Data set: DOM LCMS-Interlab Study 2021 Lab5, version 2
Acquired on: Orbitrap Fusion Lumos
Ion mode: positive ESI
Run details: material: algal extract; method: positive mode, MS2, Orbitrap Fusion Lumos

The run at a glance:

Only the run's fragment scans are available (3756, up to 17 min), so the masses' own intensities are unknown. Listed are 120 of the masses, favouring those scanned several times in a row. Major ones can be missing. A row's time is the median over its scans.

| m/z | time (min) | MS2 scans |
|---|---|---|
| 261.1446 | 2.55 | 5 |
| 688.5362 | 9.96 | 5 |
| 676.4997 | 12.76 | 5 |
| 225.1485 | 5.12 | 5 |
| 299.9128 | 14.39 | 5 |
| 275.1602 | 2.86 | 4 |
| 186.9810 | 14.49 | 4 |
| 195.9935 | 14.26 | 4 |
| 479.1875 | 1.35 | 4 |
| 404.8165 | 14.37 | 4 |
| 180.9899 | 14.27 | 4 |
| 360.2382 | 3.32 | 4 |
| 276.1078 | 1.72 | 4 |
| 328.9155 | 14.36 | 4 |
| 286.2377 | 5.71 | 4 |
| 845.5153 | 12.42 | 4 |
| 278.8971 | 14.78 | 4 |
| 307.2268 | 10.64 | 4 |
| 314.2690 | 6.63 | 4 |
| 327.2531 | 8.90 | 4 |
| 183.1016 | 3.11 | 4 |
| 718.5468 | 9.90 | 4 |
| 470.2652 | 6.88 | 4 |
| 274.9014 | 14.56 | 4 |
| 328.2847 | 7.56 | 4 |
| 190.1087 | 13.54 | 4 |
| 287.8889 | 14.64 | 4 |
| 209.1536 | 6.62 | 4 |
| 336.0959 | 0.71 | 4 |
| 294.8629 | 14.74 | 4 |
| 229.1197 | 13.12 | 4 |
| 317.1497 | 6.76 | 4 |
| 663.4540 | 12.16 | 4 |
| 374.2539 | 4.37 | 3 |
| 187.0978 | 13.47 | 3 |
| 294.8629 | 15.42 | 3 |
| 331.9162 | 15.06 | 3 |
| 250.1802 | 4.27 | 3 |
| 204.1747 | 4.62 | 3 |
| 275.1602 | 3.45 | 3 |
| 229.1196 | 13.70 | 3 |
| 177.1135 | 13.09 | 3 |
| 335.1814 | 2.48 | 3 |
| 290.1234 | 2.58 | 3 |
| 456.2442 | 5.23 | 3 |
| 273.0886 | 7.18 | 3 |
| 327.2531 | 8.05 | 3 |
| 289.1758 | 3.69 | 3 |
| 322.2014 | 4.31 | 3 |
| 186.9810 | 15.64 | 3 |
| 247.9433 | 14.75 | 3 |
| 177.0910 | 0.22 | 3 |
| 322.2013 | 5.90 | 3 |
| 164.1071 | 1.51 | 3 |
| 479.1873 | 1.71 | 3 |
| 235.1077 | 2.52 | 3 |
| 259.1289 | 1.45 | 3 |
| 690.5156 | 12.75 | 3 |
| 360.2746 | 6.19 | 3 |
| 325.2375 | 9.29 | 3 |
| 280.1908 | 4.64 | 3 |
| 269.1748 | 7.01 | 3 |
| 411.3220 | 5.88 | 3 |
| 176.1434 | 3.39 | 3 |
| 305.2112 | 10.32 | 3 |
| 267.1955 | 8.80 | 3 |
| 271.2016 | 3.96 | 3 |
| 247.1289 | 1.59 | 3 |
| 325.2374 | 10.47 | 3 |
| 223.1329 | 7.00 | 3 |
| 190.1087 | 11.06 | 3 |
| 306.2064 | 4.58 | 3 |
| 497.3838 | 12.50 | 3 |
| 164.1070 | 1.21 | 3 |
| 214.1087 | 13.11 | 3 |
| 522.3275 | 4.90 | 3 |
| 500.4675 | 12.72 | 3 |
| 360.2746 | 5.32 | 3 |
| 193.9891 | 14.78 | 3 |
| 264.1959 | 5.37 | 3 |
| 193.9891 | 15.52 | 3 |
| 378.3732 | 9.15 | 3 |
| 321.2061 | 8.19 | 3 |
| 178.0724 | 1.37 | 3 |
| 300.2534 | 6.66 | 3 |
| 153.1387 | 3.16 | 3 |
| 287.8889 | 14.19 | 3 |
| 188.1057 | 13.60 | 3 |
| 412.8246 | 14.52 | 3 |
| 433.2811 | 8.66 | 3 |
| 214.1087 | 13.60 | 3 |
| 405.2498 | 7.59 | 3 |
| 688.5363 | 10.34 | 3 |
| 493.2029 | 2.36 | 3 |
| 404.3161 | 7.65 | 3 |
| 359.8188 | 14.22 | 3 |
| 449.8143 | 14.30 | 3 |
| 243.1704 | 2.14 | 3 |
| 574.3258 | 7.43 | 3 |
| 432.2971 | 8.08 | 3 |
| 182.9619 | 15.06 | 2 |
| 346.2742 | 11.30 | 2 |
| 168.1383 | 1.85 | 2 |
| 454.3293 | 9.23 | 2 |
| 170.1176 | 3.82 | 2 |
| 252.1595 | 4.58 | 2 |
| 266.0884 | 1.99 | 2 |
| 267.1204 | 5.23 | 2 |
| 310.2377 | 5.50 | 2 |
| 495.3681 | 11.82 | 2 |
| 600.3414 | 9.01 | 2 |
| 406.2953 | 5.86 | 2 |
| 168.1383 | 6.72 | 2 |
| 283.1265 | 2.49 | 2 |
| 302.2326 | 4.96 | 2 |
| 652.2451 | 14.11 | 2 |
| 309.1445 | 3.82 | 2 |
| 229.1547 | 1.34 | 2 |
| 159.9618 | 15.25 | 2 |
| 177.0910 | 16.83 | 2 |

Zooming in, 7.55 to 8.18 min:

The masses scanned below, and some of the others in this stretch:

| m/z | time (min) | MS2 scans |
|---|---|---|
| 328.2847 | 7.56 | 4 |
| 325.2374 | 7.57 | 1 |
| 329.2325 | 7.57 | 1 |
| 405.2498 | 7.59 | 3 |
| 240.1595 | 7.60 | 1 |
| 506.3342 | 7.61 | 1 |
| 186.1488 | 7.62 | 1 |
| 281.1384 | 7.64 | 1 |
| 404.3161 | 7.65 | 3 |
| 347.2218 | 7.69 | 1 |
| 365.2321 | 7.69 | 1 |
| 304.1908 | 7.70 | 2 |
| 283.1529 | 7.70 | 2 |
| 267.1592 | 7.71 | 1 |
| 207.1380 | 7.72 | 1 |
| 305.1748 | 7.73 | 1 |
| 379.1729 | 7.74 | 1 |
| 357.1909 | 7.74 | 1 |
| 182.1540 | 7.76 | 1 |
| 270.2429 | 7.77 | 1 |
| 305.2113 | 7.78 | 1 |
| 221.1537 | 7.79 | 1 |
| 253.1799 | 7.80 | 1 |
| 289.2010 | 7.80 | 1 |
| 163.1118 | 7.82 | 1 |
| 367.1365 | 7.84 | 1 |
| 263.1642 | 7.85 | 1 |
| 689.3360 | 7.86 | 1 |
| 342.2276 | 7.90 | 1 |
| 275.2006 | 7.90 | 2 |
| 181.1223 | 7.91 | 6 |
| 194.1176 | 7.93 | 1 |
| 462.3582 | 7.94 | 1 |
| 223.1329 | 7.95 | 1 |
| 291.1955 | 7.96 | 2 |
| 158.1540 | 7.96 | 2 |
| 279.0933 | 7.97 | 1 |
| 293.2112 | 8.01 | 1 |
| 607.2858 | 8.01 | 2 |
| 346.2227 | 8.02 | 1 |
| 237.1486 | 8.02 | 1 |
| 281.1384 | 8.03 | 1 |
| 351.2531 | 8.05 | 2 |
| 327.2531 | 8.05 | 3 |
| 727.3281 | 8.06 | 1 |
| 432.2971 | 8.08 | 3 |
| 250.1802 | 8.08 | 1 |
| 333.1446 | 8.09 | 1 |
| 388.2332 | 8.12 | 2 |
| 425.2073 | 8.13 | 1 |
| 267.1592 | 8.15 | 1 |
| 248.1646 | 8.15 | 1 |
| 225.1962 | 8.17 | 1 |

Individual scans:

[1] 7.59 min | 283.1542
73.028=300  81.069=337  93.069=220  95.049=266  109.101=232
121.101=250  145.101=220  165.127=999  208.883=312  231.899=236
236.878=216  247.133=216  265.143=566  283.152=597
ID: Peaks explained: 265.143 C15H21O4+, 165.127 C11H17O+. Ion C15H23O5+, likely [M+H]+ of C15H22O5; structure open.

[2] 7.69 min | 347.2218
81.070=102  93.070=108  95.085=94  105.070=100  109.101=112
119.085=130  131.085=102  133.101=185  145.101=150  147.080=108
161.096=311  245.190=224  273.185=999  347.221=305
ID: Peaks explained: 273.185 C18H25O2+, 161.096 C11H13O+. The ion is C21H31O4+.

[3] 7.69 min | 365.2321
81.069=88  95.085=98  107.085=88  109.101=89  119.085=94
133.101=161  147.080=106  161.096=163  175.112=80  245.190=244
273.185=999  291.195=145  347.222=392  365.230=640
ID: Peaks explained: 347.222 C21H31O4+, 273.185 C18H25O2+, 245.190 C17H25O+. The ion is C21H33O5+.

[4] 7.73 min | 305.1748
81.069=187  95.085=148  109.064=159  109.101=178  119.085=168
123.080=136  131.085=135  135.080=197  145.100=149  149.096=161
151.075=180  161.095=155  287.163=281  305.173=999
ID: Assigned ions: 287.163 C18H23O3+, 135.080 C9H11O+. The ion is C18H25O4+.

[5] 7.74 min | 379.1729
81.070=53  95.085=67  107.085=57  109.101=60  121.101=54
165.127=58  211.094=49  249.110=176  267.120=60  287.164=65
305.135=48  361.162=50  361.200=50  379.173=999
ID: Ion C18H28NaO7+, likely [M+Na]+ of C18H28O7; structure open.

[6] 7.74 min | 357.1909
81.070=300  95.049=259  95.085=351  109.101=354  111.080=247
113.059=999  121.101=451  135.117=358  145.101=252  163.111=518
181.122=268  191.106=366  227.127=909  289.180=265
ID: Appears at about the same time as scan 5, and the two masses fit one molecule, C18H28O7, as [M+Na]+ there and [M+H]+ here. So this ion is probably C18H29O7+.

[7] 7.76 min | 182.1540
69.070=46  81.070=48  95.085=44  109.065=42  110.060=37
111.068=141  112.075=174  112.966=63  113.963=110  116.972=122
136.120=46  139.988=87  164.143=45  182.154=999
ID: Fragment formulas: 112.075 C6H10NO+, 81.070 C6H9+, 69.070 C5H9+. Ion C11H20NO+, likely [M+H]+ of C11H19NO; structure open.

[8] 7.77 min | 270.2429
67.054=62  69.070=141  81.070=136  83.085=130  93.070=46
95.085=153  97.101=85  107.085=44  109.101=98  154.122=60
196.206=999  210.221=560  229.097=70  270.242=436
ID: Fragments: 210.221 C14H28N+, 196.206 C13H26N+. Ion C16H32NO2+, likely [M+H]+ of C16H31NO2; structure open.

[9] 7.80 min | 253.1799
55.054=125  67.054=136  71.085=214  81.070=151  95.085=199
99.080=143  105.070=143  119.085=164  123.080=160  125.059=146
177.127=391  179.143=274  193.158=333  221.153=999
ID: Fragment formulas: 221.153 C14H21O2+, 177.127 C12H17O+. The ion is C15H25O3+. Likely class: Fatty Acyls.

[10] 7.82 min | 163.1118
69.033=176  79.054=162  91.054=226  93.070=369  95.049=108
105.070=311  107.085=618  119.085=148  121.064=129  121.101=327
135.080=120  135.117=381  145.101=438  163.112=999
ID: Assigned ions: 145.101 C11H13+, 135.117 C10H15+, 121.101 C9H13+, 107.085 C8H11+, 105.070 C8H9+, 93.070 C7H9+. The ion is C11H15O+.

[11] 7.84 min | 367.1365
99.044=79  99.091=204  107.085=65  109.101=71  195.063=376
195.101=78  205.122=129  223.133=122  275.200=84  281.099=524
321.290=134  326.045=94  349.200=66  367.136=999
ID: The ion is C16H24NaO8+.

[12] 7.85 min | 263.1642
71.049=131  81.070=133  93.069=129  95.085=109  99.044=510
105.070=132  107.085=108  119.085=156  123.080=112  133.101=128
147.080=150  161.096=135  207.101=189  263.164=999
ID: Assigned product ions: 207.101 C12H15O3+, 119.085 C9H11+, 99.044 C5H7O2+. The ion is C16H23O3+.

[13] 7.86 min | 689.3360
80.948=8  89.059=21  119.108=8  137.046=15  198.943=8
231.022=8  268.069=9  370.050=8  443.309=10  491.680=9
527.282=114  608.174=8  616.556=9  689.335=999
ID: Neutral losses: C6H10O5 to 527.282. Small ions: 137.046 C5H5N4O+, 89.059 C4H9O2+. No confident formula. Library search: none.

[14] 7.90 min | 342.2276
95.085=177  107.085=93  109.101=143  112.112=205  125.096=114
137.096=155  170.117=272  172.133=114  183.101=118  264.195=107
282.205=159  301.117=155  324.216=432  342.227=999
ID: Assigned product ions: 324.216 C18H30NO4+, 170.117 C9H16NO2+, 112.112 C7H14N+. The ion is C18H32NO5+.

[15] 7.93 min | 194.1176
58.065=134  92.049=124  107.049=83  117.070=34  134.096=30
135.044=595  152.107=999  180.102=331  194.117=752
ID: Fragments: 180.102 C10H14NO2+, 152.107 C9H14NO+, 135.044 C8H7O2+, 107.049 C7H7O+, 92.049 C6H6N+, 58.065 C3H8N+. Ion formula probably C11H16NO2+.

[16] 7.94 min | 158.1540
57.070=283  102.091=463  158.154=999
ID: Peaks explained: 102.091 C5H12NO+, 57.070 C4H9+. Ion C9H20NO+, likely [M+H]+ of C9H19NO; structure open.

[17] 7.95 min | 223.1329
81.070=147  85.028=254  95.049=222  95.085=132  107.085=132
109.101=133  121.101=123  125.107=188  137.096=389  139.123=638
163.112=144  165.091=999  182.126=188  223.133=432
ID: Assigned product ions: 165.091 C10H13O2+, 137.096 C9H13O+, 85.028 C4H5O2+. The ion is C13H19O3+.

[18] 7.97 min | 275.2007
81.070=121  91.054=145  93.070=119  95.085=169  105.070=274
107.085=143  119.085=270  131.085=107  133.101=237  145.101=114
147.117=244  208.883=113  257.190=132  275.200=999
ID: Fragments: 147.117 C11H15+, 133.101 C10H13+, 119.085 C9H11+, 105.070 C8H9+. The ion is C18H27O2+. Likely class: Fatty Acyls.

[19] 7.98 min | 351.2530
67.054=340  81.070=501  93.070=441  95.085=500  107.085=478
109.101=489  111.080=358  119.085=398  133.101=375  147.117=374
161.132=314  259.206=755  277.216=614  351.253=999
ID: Peaks explained: 277.216 C18H29O2+, 259.206 C18H27O+. Ion C21H35O4+, likely [M+H]+ of C21H34O4; structure open.

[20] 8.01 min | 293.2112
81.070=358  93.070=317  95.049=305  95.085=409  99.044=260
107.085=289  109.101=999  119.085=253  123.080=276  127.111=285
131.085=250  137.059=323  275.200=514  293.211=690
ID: Assigned product ions: 275.200 C18H27O2+, 109.101 C8H13+. The ion is C18H29O3+. Likely class: Fatty Acyls.

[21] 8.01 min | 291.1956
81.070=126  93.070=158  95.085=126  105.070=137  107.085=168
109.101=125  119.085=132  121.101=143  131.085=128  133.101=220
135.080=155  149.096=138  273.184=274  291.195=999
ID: Fragments: 273.184 C18H25O2+, 133.101 C10H13+. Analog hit: FA 18:4;O | [M+H-H2O]+ | delta +15.9949 | +O. Ion formula C18H27O3+. Probably an extra oxygen (hydroxylated or oxidized form); the site is not known. The scaffold is a hypothesis.

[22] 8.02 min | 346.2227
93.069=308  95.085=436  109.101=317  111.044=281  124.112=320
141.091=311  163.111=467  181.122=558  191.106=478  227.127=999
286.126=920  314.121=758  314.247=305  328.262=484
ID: Small ions: 141.091 C8H13O2+, 124.112 C8H14N+, 109.101 C8H13+, 95.085 C7H11+, 93.069 C7H9+. No confident formula. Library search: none.

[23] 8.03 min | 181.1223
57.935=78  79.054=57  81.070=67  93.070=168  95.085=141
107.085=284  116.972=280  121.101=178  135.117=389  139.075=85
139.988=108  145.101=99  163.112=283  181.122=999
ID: Assigned ions: 135.117 C10H15+, 107.085 C8H11+. Neutral formula C11H16O2 ([M+H]+); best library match Dihydroactinidiolide, SMILES CC1(C)CCCC2(C)OC(=O)C=C12. Belongs to Organoheterocyclic compounds / Benzofurans.

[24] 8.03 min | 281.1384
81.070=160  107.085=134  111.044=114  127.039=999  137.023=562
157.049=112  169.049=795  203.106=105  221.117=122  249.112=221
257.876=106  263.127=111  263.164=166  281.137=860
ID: Assigned ions: 249.112 C14H17O4+, 169.049 C8H9O4+, 137.023 C7H5O3+, 127.039 C6H7O3+, 107.085 C8H11+, 81.070 C6H9+. The ion is C15H21O5+.

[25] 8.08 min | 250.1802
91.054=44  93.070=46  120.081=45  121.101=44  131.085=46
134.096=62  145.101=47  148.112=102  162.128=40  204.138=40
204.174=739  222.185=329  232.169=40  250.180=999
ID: Peaks explained: 222.185 C14H24NO+, 204.174 C14H22N+. Ion C15H24NO2+, likely [M+H]+ of C15H23NO2; structure open.

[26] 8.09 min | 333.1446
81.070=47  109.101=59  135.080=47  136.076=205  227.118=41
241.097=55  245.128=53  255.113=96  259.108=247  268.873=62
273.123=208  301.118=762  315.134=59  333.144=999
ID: Fragments: 301.118 C16H17N2O4+, 273.123 C15H17N2O3+, 259.108 C14H15N2O3+, 255.113 C15H15N2O2+, 136.076 C8H10NO+, 109.101 C8H13+. Ion C17H21N2O5+, likely [M+H]+ of C17H20N2O5; structure open.

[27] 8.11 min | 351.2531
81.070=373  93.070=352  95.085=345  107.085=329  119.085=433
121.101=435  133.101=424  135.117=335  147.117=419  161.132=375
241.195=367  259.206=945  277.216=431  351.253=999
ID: Tentatively the lipid MG 18:4 (C21H34O4, [M+H]+).

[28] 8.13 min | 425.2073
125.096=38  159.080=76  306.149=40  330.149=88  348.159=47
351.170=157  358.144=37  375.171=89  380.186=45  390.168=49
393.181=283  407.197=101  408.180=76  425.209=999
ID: Neutral losses: NH3 to 408.180, CH4O to 393.181, H2O + NH3 to 390.168. Small ions: 125.096 C8H13O+. No confident formula. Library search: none.

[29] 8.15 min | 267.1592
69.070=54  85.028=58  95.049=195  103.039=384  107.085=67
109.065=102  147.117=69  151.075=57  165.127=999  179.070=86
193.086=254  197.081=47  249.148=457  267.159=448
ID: Assigned product ions: 249.148 C15H21O3+, 193.086 C11H13O3+, 165.127 C11H17O+, 103.039 C4H7O3+. The ion is C15H23O4+.

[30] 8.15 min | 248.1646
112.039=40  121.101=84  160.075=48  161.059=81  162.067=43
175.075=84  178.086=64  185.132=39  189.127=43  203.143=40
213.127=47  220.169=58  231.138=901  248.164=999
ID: Peaks explained: 231.138 C15H19O2+, 121.101 C9H13+. The ion is C15H22NO2+.

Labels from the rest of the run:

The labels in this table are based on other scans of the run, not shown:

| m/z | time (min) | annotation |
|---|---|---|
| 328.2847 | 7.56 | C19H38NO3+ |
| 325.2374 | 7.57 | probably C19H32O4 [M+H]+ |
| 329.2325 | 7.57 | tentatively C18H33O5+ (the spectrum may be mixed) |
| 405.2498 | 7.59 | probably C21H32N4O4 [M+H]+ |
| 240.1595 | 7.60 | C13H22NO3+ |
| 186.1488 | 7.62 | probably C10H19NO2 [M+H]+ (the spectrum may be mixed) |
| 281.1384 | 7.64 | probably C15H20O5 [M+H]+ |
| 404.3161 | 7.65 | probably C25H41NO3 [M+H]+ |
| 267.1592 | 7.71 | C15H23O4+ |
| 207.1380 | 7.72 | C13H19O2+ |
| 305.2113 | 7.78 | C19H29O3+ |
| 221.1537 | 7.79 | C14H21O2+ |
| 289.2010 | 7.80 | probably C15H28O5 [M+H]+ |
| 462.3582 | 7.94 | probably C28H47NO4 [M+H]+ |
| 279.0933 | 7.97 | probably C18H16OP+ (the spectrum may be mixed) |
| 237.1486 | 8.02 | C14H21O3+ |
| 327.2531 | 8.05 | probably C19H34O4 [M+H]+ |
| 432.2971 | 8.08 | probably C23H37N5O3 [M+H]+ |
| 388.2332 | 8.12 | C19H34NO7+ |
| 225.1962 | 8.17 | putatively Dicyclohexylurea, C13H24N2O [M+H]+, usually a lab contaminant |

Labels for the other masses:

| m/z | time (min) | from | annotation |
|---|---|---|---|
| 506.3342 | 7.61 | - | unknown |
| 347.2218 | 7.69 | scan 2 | C21H31O4+ |
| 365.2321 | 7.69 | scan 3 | C21H33O5+ |
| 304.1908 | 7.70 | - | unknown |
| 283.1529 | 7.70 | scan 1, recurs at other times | probably C15H22O5 [M+H]+ (perhaps background, or a peak's tail) |
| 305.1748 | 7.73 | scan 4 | C18H25O4+ |
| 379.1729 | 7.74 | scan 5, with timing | probably [M+Na]+ of the molecule that gives 357.1909 (C18H28O7) |
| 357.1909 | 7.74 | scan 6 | probably C18H28O7 [M+H]+ |
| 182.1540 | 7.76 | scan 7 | probably C11H19NO [M+H]+ |
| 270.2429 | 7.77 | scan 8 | probably C16H31NO2 [M+H]+ |
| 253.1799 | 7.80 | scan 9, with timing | probably [M+H-2H2O]+ of the molecule that gives 289.2010 (C15H28O5) |
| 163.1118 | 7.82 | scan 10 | C11H15O+ |
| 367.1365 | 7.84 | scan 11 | C16H24NaO8+ |
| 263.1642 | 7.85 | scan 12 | C16H23O3+ |
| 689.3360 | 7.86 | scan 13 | unknown |
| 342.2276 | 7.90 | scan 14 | C18H32NO5+ |
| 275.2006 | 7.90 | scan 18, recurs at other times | C18H27O2+ (perhaps background, or a peak's tail) |
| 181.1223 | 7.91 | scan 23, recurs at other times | putatively Dihydroactinidiolide, C11H16O2 [M+H]+ (perhaps background, or a peak's tail) |
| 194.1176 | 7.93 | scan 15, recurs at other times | tentatively C11H16NO2+ (perhaps background, or a peak's tail) |
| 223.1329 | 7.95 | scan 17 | C13H19O3+ |
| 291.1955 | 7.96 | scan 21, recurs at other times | C18H27O3+ (perhaps background, or a peak's tail) |
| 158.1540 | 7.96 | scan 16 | probably C9H19NO [M+H]+ |
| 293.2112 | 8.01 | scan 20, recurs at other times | C18H29O3+ (perhaps background, or a peak's tail) |
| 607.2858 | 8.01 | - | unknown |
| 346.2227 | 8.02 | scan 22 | unknown |
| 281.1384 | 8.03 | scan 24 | C15H21O5+ |
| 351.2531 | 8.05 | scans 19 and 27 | tentatively MG 18:4, C21H34O4 [M+H]+ |
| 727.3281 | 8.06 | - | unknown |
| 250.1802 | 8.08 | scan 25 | probably C15H23NO2 [M+H]+ |
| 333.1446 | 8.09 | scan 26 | probably C17H20N2O5 [M+H]+ |
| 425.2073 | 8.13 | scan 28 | unknown |
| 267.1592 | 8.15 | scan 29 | C15H23O4+ |
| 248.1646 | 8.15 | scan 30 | C15H22NO2+ |

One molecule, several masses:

- At 7.74 min, 2 masses probably come from one molecule, C18H28O7: 357.1909 [M+H]+ and 379.1729 [M+Na]+.
- At 7.80 min, 2 masses probably come from one molecule, C15H28O5: 289.2010 [M+H]+ and 253.1799 [M+H-2H2O]+.